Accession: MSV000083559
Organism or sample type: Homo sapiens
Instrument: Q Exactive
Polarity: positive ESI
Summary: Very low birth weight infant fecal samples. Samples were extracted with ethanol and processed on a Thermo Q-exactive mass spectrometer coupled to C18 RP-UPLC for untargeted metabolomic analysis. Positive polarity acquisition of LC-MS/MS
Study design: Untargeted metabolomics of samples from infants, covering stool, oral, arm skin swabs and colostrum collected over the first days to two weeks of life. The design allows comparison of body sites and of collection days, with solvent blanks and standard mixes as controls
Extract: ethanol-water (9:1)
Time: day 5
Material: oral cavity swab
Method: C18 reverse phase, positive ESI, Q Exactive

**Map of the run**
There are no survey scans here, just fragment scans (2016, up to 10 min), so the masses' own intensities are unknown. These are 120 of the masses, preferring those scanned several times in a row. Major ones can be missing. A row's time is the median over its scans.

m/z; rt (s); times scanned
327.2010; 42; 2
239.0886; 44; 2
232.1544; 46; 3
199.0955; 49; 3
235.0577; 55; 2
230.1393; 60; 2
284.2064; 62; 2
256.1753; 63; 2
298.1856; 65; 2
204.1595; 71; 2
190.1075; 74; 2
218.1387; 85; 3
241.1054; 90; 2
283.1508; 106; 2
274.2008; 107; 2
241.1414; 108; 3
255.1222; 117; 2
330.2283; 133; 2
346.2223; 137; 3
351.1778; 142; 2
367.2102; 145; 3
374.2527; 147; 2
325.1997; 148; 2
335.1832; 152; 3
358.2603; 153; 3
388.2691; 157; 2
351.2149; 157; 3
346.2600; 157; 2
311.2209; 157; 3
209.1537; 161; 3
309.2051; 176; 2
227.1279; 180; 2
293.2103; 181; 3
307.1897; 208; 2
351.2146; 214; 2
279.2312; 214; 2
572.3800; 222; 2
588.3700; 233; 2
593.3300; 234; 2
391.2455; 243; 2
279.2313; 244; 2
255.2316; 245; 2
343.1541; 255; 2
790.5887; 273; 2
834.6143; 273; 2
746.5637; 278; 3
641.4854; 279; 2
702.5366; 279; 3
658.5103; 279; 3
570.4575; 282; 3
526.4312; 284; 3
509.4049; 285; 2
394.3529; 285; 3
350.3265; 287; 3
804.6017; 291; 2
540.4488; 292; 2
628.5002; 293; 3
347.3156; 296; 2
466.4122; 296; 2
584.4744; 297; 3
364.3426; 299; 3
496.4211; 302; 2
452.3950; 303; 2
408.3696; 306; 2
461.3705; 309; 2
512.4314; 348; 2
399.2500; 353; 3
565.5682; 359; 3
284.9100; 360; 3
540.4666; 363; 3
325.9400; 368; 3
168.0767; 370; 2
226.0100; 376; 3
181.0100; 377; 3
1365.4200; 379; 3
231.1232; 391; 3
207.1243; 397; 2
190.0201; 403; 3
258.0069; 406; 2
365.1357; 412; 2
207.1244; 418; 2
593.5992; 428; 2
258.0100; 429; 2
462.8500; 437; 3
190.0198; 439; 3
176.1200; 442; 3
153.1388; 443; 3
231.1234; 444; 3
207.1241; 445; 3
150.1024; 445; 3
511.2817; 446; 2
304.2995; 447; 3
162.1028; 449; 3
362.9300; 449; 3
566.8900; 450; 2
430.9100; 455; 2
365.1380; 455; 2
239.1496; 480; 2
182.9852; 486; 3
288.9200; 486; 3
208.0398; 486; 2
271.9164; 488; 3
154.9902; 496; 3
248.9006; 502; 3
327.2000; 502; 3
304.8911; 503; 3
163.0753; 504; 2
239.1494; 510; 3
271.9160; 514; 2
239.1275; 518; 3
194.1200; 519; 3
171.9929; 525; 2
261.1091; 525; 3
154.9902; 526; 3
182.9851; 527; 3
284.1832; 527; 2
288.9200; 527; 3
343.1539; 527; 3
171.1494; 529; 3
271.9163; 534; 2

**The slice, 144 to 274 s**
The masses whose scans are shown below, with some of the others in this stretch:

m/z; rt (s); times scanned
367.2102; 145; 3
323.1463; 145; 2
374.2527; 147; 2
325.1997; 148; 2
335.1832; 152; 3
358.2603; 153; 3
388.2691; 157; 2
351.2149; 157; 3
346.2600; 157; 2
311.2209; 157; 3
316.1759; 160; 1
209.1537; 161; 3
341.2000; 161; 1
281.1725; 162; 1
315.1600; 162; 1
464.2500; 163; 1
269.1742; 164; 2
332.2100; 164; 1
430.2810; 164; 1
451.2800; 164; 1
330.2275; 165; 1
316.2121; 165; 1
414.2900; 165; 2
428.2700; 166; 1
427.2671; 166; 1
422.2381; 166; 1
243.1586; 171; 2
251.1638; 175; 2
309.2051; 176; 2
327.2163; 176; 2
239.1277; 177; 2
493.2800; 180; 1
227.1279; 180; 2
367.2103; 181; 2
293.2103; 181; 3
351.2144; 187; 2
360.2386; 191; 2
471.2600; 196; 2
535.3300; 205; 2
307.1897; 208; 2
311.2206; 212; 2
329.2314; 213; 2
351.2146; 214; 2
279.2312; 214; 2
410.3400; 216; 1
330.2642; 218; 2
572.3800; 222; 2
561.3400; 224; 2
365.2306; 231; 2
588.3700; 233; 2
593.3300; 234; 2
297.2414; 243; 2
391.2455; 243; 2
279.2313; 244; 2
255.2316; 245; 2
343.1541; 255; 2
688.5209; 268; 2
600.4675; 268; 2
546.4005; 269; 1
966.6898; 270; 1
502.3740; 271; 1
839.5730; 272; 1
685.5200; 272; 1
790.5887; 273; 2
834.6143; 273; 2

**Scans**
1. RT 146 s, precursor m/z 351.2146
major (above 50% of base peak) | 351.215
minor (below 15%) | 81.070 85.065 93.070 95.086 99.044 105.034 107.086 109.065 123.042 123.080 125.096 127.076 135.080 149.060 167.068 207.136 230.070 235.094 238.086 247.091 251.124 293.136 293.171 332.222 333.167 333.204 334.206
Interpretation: Tentative composition C18H32NaO5+. Confidence 0.56.
Peak assignments: m/z 81.070 C6H9+ | m/z 85.065 C5H9O+ | m/z 93.070 C7H9+ | m/z 95.086 C7H11+ | m/z 99.044 C5H7O2+ | m/z 105.034 C7H5O+ | m/z 107.086 C8H11+ | m/z 109.065 C7H9O+ | m/z 123.042 C5H8NaO2+ | m/z 123.080 C8H11O+ | m/z 125.096 C8H13O+ | m/z 127.076 C7H11O2+ | m/z 135.080 C9H11O+ | m/z 149.060 C9H9O2+ | m/z 167.068 C7H12NaO3+ | m/z 207.136 C11H20NaO2+ | m/z 235.094 C11H16NaO4+ | m/z 251.124 C12H20NaO4+ | m/z 293.136 C14H22NaO5+ | m/z 293.171 C15H26NaO4+ | m/z 333.204 C18H30NaO4+ | m/z 351.215 C18H32NaO5+ (precursor)

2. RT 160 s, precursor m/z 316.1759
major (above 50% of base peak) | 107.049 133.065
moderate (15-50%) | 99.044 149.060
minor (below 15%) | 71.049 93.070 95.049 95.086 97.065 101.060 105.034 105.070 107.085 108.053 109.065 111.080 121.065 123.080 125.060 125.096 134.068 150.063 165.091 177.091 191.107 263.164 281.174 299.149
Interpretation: Tentative composition C15H26NO6+. Confidence 0.59.
Peak assignments: m/z 71.049 C4H7O+ | m/z 99.044 C5H7O2+ | m/z 105.034 C7H5O+ | m/z 105.070 C8H9+ | m/z 107.049 C7H7O+ | m/z 121.065 C8H9O+ | m/z 123.080 C8H11O+ | m/z 125.060 C7H9O2+ | m/z 133.065 C9H9O+ | m/z 149.060 C9H9O2+ | m/z 165.091 C10H13O2+ | m/z 191.107 C12H15O2+ | m/z 299.149 C15H23O6+

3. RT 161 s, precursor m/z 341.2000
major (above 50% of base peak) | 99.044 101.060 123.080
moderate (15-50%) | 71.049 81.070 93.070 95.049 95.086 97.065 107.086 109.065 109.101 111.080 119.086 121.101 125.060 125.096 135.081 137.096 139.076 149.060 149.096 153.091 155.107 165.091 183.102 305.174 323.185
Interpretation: Fragments with one fitting formula: 121.101 C9H13+, 119.086 C9H11+, 109.101 C8H13+, 107.086 C8H11+, 95.086 C7H11+, 93.070 C7H9+, 81.070 C6H9+, 71.049 C4H7O+. No confident formula. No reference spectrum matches.

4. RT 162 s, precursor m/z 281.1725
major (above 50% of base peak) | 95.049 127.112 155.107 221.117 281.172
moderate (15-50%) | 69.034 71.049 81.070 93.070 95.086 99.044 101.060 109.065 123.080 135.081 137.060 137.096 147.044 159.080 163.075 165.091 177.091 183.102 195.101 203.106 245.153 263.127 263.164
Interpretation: Tentative composition C14H26NaO4+. This spectrum alone may not be enough to confirm it. Confidence 0.64.
Peak assignments: m/z 69.034 C4H5O+ | m/z 71.049 C4H7O+ | m/z 81.070 C6H9+ | m/z 93.070 C7H9+ | m/z 95.049 C6H7O+ | m/z 95.086 C7H11+ | m/z 99.044 C5H7O2+ | m/z 101.060 C5H9O2+ | m/z 109.065 C7H9O+ | m/z 123.080 C8H11O+ | m/z 127.112 C8H15O+ | m/z 135.081 C9H11O+ | m/z 137.060 C8H9O2+ | m/z 137.096 C9H13O+ | m/z 155.107 C9H15O2+ | m/z 183.102 C10H15O3+ | m/z 281.172 C14H26NaO4+ (precursor)

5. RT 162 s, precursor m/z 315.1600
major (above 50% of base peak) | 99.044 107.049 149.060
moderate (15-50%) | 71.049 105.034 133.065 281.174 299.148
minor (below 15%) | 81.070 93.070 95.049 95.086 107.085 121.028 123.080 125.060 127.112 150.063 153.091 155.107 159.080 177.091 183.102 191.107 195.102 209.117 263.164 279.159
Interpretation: Likely Platyphyllonol, O=C(CCc1ccc(O)cc1)CC(O)CCc1ccc(O)cc1 or a close isomer (C19H22O4, [M+H]+). Confidence 0.78.
Possible structures for C19H22O4 [M+H]+ (probability): Platyphyllonol, O=C(CCc1ccc(O)cc1)CC(O)CCc1ccc(O)cc1, p=0.37 | something else, p=0.63
Peak assignments: m/z 71.049 C4H7O+ | m/z 81.070 C6H9+ | m/z 93.070 C7H9+ | m/z 95.049 C6H7O+ | m/z 95.086 C7H11+ | m/z 99.044 C5H7O2+ | m/z 105.034 C7H5O+ | m/z 107.049 C7H7O+ | m/z 107.085 C8H11+ | m/z 121.028 C7H5O2+ | m/z 123.080 C8H11O+ | m/z 125.060 C7H9O2+ | m/z 127.112 C8H15O+ | m/z 133.065 C9H9O+ | m/z 149.060 C9H9O2+ | m/z 153.091 C9H13O2+ | m/z 155.107 C9H15O2+ | m/z 159.080 C11H11O+ | m/z 177.091 C11H13O2+ | m/z 183.102 C10H15O3+ | m/z 191.107 C12H15O2+ | m/z 195.102 C11H15O3+ | m/z 209.117 C12H17O3+

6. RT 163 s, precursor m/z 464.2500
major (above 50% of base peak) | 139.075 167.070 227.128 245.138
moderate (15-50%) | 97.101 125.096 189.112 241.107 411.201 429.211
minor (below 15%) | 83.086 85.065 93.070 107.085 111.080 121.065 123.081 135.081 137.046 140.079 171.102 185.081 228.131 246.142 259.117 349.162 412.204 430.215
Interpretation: Tentative composition C21H38NO10+.
Peak assignments: m/z 83.086 C6H11+ | m/z 85.065 C5H9O+ | m/z 93.070 C7H9+ | m/z 97.101 C7H13+ | m/z 107.085 C8H11+ | m/z 111.080 C7H11O+ | m/z 121.065 C8H9O+ | m/z 123.081 C8H11O+ | m/z 125.096 C8H13O+ | m/z 135.081 C9H11O+ | m/z 139.075 C8H11O2+ | m/z 167.070 C9H11O3+ | m/z 171.102 C9H15O3+ | m/z 185.081 C9H13O4+ | m/z 189.112 C9H17O4+ | m/z 227.128 C12H19O4+ | m/z 241.107 C12H17O5+ | m/z 245.138 C12H21O5+ | m/z 259.117 C12H19O6+ | m/z 411.201 C21H31O8+ | m/z 429.211 C21H33O9+

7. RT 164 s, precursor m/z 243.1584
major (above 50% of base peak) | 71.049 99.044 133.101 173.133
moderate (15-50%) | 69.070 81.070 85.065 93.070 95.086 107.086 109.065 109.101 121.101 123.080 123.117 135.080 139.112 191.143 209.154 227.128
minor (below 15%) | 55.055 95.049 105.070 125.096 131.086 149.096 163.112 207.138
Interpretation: Likely formula C13H22O4 ([M+H]+, ion C13H23O4+). Confidence 0.89.
Peak assignments: m/z 55.055 C4H7+ | m/z 69.070 C5H9+ | m/z 71.049 C4H7O+ | m/z 81.070 C6H9+ | m/z 85.065 C5H9O+ | m/z 93.070 C7H9+ | m/z 95.049 C6H7O+ | m/z 95.086 C7H11+ | m/z 99.044 C5H7O2+ | m/z 105.070 C8H9+ | m/z 107.086 C8H11+ | m/z 109.065 C7H9O+ | m/z 109.101 C8H13+ | m/z 121.101 C9H13+ | m/z 123.080 C8H11O+ | m/z 123.117 C9H15+ | m/z 125.096 C8H13O+ | m/z 131.086 C10H11+ | m/z 133.101 C10H13+ | m/z 139.112 C9H15O+ | m/z 149.096 C10H13O+ | m/z 163.112 C11H15O+ | m/z 207.138 C13H19O2+ | m/z 227.128 C12H19O4+

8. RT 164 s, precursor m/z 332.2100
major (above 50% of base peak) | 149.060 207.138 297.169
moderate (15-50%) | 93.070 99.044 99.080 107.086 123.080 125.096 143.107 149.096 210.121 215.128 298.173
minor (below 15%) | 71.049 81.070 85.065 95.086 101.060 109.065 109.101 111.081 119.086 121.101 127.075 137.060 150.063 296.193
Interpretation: Fragments with one fitting formula: 121.101 C9H13+, 119.086 C9H11+, 109.101 C8H13+, 107.086 C8H11+, 95.086 C7H11+, 93.070 C7H9+, 81.070 C6H9+, 71.049 C4H7O+. No confident formula. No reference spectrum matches.

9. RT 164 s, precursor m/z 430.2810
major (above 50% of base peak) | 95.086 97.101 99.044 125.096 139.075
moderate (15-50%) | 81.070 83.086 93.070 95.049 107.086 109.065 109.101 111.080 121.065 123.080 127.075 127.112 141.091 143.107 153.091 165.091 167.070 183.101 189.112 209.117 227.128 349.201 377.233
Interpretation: Likely formula C22H36O7 ([M+NH4]+, ion C22H40NO7+). Confidence 0.89.
Peak assignments: m/z 81.070 C6H9+ | m/z 83.086 C6H11+ | m/z 93.070 C7H9+ | m/z 95.049 C6H7O+ | m/z 95.086 C7H11+ | m/z 97.101 C7H13+ | m/z 99.044 C5H7O2+ | m/z 107.086 C8H11+ | m/z 109.065 C7H9O+ | m/z 109.101 C8H13+ | m/z 111.080 C7H11O+ | m/z 121.065 C8H9O+ | m/z 123.080 C8H11O+ | m/z 125.096 C8H13O+ | m/z 127.075 C7H11O2+ | m/z 127.112 C8H15O+ | m/z 139.075 C8H11O2+ | m/z 141.091 C8H13O2+ | m/z 143.107 C8H15O2+ | m/z 153.091 C9H13O2+ | m/z 165.091 C10H13O2+ | m/z 167.070 C9H11O3+ | m/z 183.101 C10H15O3+ | m/z 189.112 C9H17O4+ | m/z 209.117 C12H17O3+ | m/z 227.128 C12H19O4+ | m/z 349.201 C20H29O5+ | m/z 377.233 C22H33O5+

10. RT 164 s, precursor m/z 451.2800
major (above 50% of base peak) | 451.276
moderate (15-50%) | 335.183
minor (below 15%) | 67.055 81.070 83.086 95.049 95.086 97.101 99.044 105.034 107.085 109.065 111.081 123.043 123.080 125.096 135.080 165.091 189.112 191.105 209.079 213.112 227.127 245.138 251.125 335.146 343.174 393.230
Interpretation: Fragments with one fitting formula: 107.085 C8H11+, 97.101 C7H13+, 95.086 C7H11+, 83.086 C6H11+, 81.070 C6H9+, 67.055 C5H7+. No confident formula. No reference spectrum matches.

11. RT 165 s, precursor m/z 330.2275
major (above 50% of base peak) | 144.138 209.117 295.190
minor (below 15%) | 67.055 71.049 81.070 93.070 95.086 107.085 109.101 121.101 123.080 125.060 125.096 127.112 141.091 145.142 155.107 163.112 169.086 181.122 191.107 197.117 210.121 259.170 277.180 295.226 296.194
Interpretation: The ion is C17H32NO5+. Confidence 1.00.
Peak assignments: m/z 67.055 C5H7+ | m/z 71.049 C4H7O+ | m/z 81.070 C6H9+ | m/z 93.070 C7H9+ | m/z 95.086 C7H11+ | m/z 107.085 C8H11+ | m/z 109.101 C8H13+ | m/z 121.101 C9H13+ | m/z 123.080 C8H11O+ | m/z 125.060 C7H9O2+ | m/z 125.096 C8H13O+ | m/z 127.112 C8H15O+ | m/z 141.091 C8H13O2+ | m/z 155.107 C9H15O2+ | m/z 163.112 C11H15O+ | m/z 169.086 C9H13O3+ | m/z 181.122 C11H17O2+ | m/z 197.117 C11H17O3+ | m/z 259.170 C17H23O2+ | m/z 277.180 C17H25O3+ | m/z 295.190 C17H27O4+

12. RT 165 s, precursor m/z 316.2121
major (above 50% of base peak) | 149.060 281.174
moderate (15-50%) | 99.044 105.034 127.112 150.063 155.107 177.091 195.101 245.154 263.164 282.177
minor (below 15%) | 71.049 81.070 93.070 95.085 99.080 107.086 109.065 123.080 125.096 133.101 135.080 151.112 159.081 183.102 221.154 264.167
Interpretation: Likely formula C16H26O5 ([M+NH4]+, ion C16H30NO5+). Confidence 0.77.
Peak assignments: m/z 71.049 C4H7O+ | m/z 81.070 C6H9+ | m/z 93.070 C7H9+ | m/z 95.085 C7H11+ | m/z 99.044 C5H7O2+ | m/z 99.080 C6H11O+ | m/z 105.034 C7H5O+ | m/z 107.086 C8H11+ | m/z 109.065 C7H9O+ | m/z 123.080 C8H11O+ | m/z 125.096 C8H13O+ | m/z 127.112 C8H15O+ | m/z 133.101 C10H13+ | m/z 135.080 C9H11O+ | m/z 149.060 C9H9O2+ | m/z 151.112 C10H15O+ | m/z 155.107 C9H15O2+ | m/z 159.081 C11H11O+ | m/z 183.102 C10H15O3+ | m/z 221.154 C14H21O2+ | m/z 245.154 C16H21O2+ | m/z 263.164 C16H23O3+ | m/z 281.174 C16H25O4+

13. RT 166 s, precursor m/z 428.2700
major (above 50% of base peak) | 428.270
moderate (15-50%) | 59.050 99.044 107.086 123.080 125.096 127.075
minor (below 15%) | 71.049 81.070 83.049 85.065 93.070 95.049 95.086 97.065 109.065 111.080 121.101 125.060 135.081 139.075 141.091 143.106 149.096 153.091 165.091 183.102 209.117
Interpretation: Fragments with one fitting formula: 135.081 C9H11O+, 121.101 C9H13+, 107.086 C8H11+, 95.086 C7H11+, 93.070 C7H9+, 81.070 C6H9+, 71.049 C4H7O+, 59.050 C3H7O+. No confident formula. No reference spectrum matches.

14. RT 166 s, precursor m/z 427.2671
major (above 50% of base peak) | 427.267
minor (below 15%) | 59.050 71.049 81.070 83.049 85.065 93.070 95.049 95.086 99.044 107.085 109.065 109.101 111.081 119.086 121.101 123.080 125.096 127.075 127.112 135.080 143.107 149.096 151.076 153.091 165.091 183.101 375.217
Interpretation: Tentative composition C21H40NaO7+. This ion alone may not settle the call. Confidence 0.73.
Peak assignments: m/z 59.050 C3H7O+ | m/z 71.049 C4H7O+ | m/z 81.070 C6H9+ | m/z 83.049 C5H7O+ | m/z 85.065 C5H9O+ | m/z 93.070 C7H9+ | m/z 95.049 C6H7O+ | m/z 95.086 C7H11+ | m/z 99.044 C5H7O2+ | m/z 107.085 C8H11+ | m/z 109.065 C7H9O+ | m/z 109.101 C8H13+ | m/z 111.081 C7H11O+ | m/z 119.086 C9H11+ | m/z 121.101 C9H13+ | m/z 123.080 C8H11O+ | m/z 125.096 C8H13O+ | m/z 127.075 C7H11O2+ | m/z 127.112 C8H15O+ | m/z 135.080 C9H11O+ | m/z 143.107 C8H15O2+ | m/z 149.096 C10H13O+ | m/z 151.076 C9H11O2+ | m/z 153.091 C9H13O2+ | m/z 165.091 C10H13O2+ | m/z 183.101 C10H15O3+ | m/z 427.267 C21H40NaO7+ (precursor)

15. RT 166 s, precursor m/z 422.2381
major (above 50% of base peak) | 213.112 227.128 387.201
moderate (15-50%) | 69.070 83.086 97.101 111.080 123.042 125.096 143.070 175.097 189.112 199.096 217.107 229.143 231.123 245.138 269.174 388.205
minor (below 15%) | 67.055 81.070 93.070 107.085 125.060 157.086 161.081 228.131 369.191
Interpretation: Tentative composition C19H36NO9+.
Peak assignments: m/z 67.055 C5H7+ | m/z 69.070 C5H9+ | m/z 81.070 C6H9+ | m/z 83.086 C6H11+ | m/z 93.070 C7H9+ | m/z 97.101 C7H13+ | m/z 107.085 C8H11+ | m/z 111.080 C7H11O+ | m/z 125.060 C7H9O2+ | m/z 125.096 C8H13O+ | m/z 143.070 C7H11O3+ | m/z 157.086 C8H13O3+ | m/z 161.081 C7H13O4+ | m/z 175.097 C8H15O4+ | m/z 189.112 C9H17O4+ | m/z 199.096 C10H15O4+ | m/z 213.112 C11H17O4+ | m/z 217.107 C10H17O5+ | m/z 227.128 C12H19O4+ | m/z 229.143 C12H21O4+ | m/z 231.123 C11H19O5+ | m/z 245.138 C12H21O5+ | m/z 269.174 C15H25O4+ | m/z 369.191 C19H29O7+ | m/z 387.201 C19H31O8+

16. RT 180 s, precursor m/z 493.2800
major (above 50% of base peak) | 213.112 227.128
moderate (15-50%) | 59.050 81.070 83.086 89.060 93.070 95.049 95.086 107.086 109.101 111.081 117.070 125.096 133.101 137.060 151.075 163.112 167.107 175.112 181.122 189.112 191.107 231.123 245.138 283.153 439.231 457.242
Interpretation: Fragments with one fitting formula: 163.112 C11H15O+, 133.101 C10H13+, 117.070 C9H9+, 109.101 C8H13+, 107.086 C8H11+, 95.086 C7H11+, 93.070 C7H9+, 89.060 C4H9O2+, 83.086 C6H11+, 81.070 C6H9+, 59.050 C3H7O+. Ranked ion formulas (unconfirmed): C27H41O8+, score 0.45. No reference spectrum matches.

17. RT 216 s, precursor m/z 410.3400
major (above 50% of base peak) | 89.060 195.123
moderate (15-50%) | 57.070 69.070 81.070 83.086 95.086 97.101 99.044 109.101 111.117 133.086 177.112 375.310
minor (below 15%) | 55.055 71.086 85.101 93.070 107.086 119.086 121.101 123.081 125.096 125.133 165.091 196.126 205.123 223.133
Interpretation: Fragments with one fitting formula: 125.133 C9H17+, 121.101 C9H13+, 119.086 C9H11+, 111.117 C8H15+, 109.101 C8H13+, 107.086 C8H11+, 97.101 C7H13+, 95.086 C7H11+, 93.070 C7H9+, 89.060 C4H9O2+, 85.101 C6H13+, 83.086 C6H11+, 81.070 C6H9+, 71.086 C5H11+, 69.070 C5H9+, 57.070 C4H9+, 55.055 C4H7+. No confident formula. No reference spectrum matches.

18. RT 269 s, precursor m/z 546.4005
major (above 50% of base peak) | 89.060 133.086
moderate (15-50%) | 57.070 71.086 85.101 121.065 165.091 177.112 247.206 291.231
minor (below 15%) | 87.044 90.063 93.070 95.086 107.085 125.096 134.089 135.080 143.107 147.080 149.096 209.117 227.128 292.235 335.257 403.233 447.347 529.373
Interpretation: Tentatively CCCCCCCCCc1ccc(OCCOCCOCCOCCOCCOCCOCCO)cc1 or a related isomer (C29H52O8, [M+NH4]+). Confidence 0.52. Class: Benzene and substituted derivatives.
Possible structures for C29H52O8 [M+NH4]+ (probability): CCCCCCCCCc1ccc(OCCOCCOCCOCCOCCOCCOCCO)cc1, p=0.22 | CCCCCCC(C)(C)c1ccc(OCCOCCOCCOCCOCCOCCOCCO)cc1, p=0.18 | something else, p=0.60
Peak assignments: m/z 57.070 C4H9+ | m/z 71.086 C5H11+ | m/z 85.101 C6H13+ | m/z 87.044 C4H7O2+ | m/z 93.070 C7H9+ | m/z 95.086 C7H11+ | m/z 121.065 C8H9O+ | m/z 143.107 C8H15O2+ | m/z 147.080 C10H11O+ | m/z 149.096 C10H13O+ | m/z 165.091 C10H13O2+ | m/z 209.117 C12H17O3+ | m/z 247.206 C17H27O+ | m/z 291.231 C19H31O2+ | m/z 403.233 C20H35O8+ | m/z 529.373 C29H53O8+

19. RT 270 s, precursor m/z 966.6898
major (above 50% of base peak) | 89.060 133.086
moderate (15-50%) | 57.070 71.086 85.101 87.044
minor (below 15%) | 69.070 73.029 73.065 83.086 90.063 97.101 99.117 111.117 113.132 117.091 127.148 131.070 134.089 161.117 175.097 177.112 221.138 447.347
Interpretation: Tentatively CCCCCCCCCCCCCOCCOCCOCCOCCOCCOCCOCCOCCOCCOCCOCCOCCOCCOCCOCCOCCOCCO or a related isomer (C47H96O18, [M+NH4]+). Confidence 0.51.
Possible structures for C47H96O18 [M+NH4]+ (probability): CCCCCCCCCCCCCOCCOCCOCCOCCOCCOCCOCCOCCOCCOCCOCCOCCOCCOCCOCCOCCOCCO, p=0.28 | CC(C)CCCCCCCCCCOCCOCCOCCOCCOCCOCCOCCOCCOCCOCCOCCOCCOCCOCCOCCOCCOCCO, p=0.15 | something else, p=0.57
Peak assignments: m/z 57.070 C4H9+ | m/z 69.070 C5H9+ | m/z 71.086 C5H11+ | m/z 73.065 C4H9O+ | m/z 85.101 C6H13+ | m/z 87.044 C4H7O2+ | m/z 89.060 C4H9O2+ | m/z 117.091 C6H13O2+ | m/z 131.070 C6H11O3+ | m/z 133.086 C6H13O3+ | m/z 177.112 C8H17O4+ | m/z 447.347 C28H47O4+

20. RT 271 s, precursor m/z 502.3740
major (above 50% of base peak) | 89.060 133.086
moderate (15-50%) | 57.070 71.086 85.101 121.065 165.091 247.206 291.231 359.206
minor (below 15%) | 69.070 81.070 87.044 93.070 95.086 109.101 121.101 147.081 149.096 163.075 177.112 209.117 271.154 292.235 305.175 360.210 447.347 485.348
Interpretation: Likely formula C27H48O7 ([M+NH4]+, ion C27H52NO7+). Confidence 0.97. Class: Benzene and substituted derivatives.
Possible structures for C27H48O7 [M+NH4]+ (probability): CCCCCCC(C)(C)c1ccc(OCCOCCOCCOCCOCCOCCO)cc1, p=0.21 | CCCCCCCCCc1ccc(OCCOCCOCCOCCOCCOCCO)cc1, p=0.14 | something else, p=0.65
Peak assignments: m/z 57.070 C4H9+ | m/z 71.086 C5H11+ | m/z 85.101 C6H13+ | m/z 87.044 C4H7O2+ | m/z 93.070 C7H9+ | m/z 95.086 C7H11+ | m/z 121.065 C8H9O+ | m/z 147.081 C10H11O+ | m/z 163.075 C10H11O2+ | m/z 165.091 C10H13O2+ | m/z 209.117 C12H17O3+ | m/z 247.206 C17H27O+ | m/z 359.206 C18H31O7+ | m/z 485.348 C27H49O7+

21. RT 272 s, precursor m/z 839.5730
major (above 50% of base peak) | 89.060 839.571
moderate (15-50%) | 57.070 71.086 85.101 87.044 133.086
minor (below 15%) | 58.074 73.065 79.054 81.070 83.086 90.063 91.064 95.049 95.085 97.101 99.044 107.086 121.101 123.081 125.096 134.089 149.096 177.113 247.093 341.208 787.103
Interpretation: Tentative composition C41H84NaO15+. This ion alone may not settle the call. Confidence 0.60.
Peak assignments: m/z 57.070 C4H9+ | m/z 71.086 C5H11+ | m/z 73.065 C4H9O+ | m/z 79.054 C6H7+ | m/z 81.070 C6H9+ | m/z 83.086 C6H11+ | m/z 85.101 C6H13+ | m/z 87.044 C4H7O2+ | m/z 89.060 C4H9O2+ | m/z 95.049 C6H7O+ | m/z 95.085 C7H11+ | m/z 97.101 C7H13+ | m/z 99.044 C5H7O2+ | m/z 107.086 C8H11+ | m/z 121.101 C9H13+ | m/z 123.081 C8H11O+ | m/z 125.096 C8H13O+ | m/z 133.086 C6H13O3+ | m/z 149.096 C10H13O+ | m/z 177.113 C8H17O4+ | m/z 839.571 C41H84NaO15+ (precursor)

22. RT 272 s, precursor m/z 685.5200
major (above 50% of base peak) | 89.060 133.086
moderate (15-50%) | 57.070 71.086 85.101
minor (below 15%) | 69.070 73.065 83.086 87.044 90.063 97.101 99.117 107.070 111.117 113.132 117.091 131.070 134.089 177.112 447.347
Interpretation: Tentative composition C34H73N2O11+. This ion alone may not settle the call. Confidence 0.76.
Peak assignments: m/z 57.070 C4H9+ | m/z 69.070 C5H9+ | m/z 71.086 C5H11+ | m/z 73.065 C4H9O+ | m/z 85.101 C6H13+ | m/z 87.044 C4H7O2+ | m/z 89.060 C4H9O2+ | m/z 99.117 C7H15+ | m/z 117.091 C6H13O2+ | m/z 133.086 C6H13O3+ | m/z 177.112 C8H17O4+

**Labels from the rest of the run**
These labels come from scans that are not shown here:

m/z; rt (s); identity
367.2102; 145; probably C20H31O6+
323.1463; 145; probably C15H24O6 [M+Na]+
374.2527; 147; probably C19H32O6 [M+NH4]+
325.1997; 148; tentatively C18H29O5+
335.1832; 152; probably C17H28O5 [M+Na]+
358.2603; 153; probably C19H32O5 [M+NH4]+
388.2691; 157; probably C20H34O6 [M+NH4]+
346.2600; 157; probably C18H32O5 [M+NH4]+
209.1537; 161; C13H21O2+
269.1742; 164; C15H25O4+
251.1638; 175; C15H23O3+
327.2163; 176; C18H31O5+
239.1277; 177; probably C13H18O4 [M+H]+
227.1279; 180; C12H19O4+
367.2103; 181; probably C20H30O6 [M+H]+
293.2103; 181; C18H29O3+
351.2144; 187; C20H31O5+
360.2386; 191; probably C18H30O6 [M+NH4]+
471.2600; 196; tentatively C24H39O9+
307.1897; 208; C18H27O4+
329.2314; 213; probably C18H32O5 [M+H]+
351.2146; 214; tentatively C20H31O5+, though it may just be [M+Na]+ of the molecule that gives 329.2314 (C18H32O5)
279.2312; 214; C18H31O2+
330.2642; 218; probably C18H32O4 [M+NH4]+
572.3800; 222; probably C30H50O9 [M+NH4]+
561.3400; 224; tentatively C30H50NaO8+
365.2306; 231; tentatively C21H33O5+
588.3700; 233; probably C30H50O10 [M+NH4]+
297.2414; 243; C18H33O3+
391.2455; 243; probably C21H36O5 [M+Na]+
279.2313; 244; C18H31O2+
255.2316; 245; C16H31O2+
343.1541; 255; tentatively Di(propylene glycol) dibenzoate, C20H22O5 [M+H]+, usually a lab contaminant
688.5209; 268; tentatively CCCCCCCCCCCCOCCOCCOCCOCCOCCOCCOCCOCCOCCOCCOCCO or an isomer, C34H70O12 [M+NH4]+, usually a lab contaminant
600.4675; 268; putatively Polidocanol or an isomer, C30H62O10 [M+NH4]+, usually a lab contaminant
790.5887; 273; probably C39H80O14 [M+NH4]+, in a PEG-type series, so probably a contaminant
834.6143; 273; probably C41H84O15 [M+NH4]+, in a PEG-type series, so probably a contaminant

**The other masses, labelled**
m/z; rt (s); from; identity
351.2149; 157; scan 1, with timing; probably [M+Na]+ of the molecule that gives 346.2600 (C18H32O5)
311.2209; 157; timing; probably [M+H-H2O]+ of the molecule that gives 346.2600 (C18H32O5)
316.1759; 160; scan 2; tentatively C15H26NO6+
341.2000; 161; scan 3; unlabelled
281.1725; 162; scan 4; tentatively C14H26NaO4+
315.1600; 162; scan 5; likely Platyphyllonol or an isomer, C19H22O4 [M+H]+
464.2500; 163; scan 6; tentatively C21H38NO10+
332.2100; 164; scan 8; unlabelled
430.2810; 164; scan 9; probably C22H36O7 [M+NH4]+
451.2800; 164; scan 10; unlabelled
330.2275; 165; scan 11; C17H32NO5+
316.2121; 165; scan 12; probably C16H26O5 [M+NH4]+
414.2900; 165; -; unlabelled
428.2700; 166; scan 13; unlabelled
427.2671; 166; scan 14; tentatively C21H40NaO7+
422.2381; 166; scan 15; tentatively C19H36NO9+
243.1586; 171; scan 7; probably C13H22O4 [M+H]+
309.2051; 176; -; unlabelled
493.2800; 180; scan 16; unlabelled
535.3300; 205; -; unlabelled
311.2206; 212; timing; probably [M+H-H2O]+ of the molecule that gives 329.2314 (C18H32O5)
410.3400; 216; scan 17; unlabelled
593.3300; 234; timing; probably [M+Na]+ of the molecule that gives 588.3700 (C30H50O10)
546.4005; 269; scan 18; tentatively CCCCCCCCCc1ccc(OCCOCCOCCOCCOCCOCCOCCO)cc1 or an isomer, C29H52O8 [M+NH4]+, usually a lab contaminant
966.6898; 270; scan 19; tentatively CCCCCCCCCCCCCOCCOCCOCCOCCOCCOCCOCCOCCOCCOCCOCCOCCOCCOCCOCCOCCOCCO or an isomer, C47H96O18 [M+NH4]+, usually a lab contaminant
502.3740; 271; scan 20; probably C27H48O7 [M+NH4]+, in a PEG-type series, so probably a contaminant
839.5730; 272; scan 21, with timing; probably [M+Na]+ of the molecule that gives 834.6143 (C41H84O15), in a PEG-type series, so probably a contaminant
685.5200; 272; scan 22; tentatively C34H73N2O11+

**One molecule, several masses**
- At 157 s, 3 masses probably come from one molecule, C18H32O5: 346.2600 [M+NH4]+, 351.2149 [M+Na]+ and 311.2209 [M+H-H2O]+.
- At 213 s, 2 masses probably come from one molecule, C18H32O5: 329.2314 [M+H]+ and 311.2206 [M+H-H2O]+.
- At 233 s, 2 masses probably come from one molecule, C30H50O10: 588.3700 [M+NH4]+ and 593.3300 [M+Na]+.
- At 273 s, 2 masses probably come from one molecule, C41H84O15, in a PEG-type series, so probably a contaminant: 834.6143 [M+NH4]+ and 839.5730 [M+Na]+.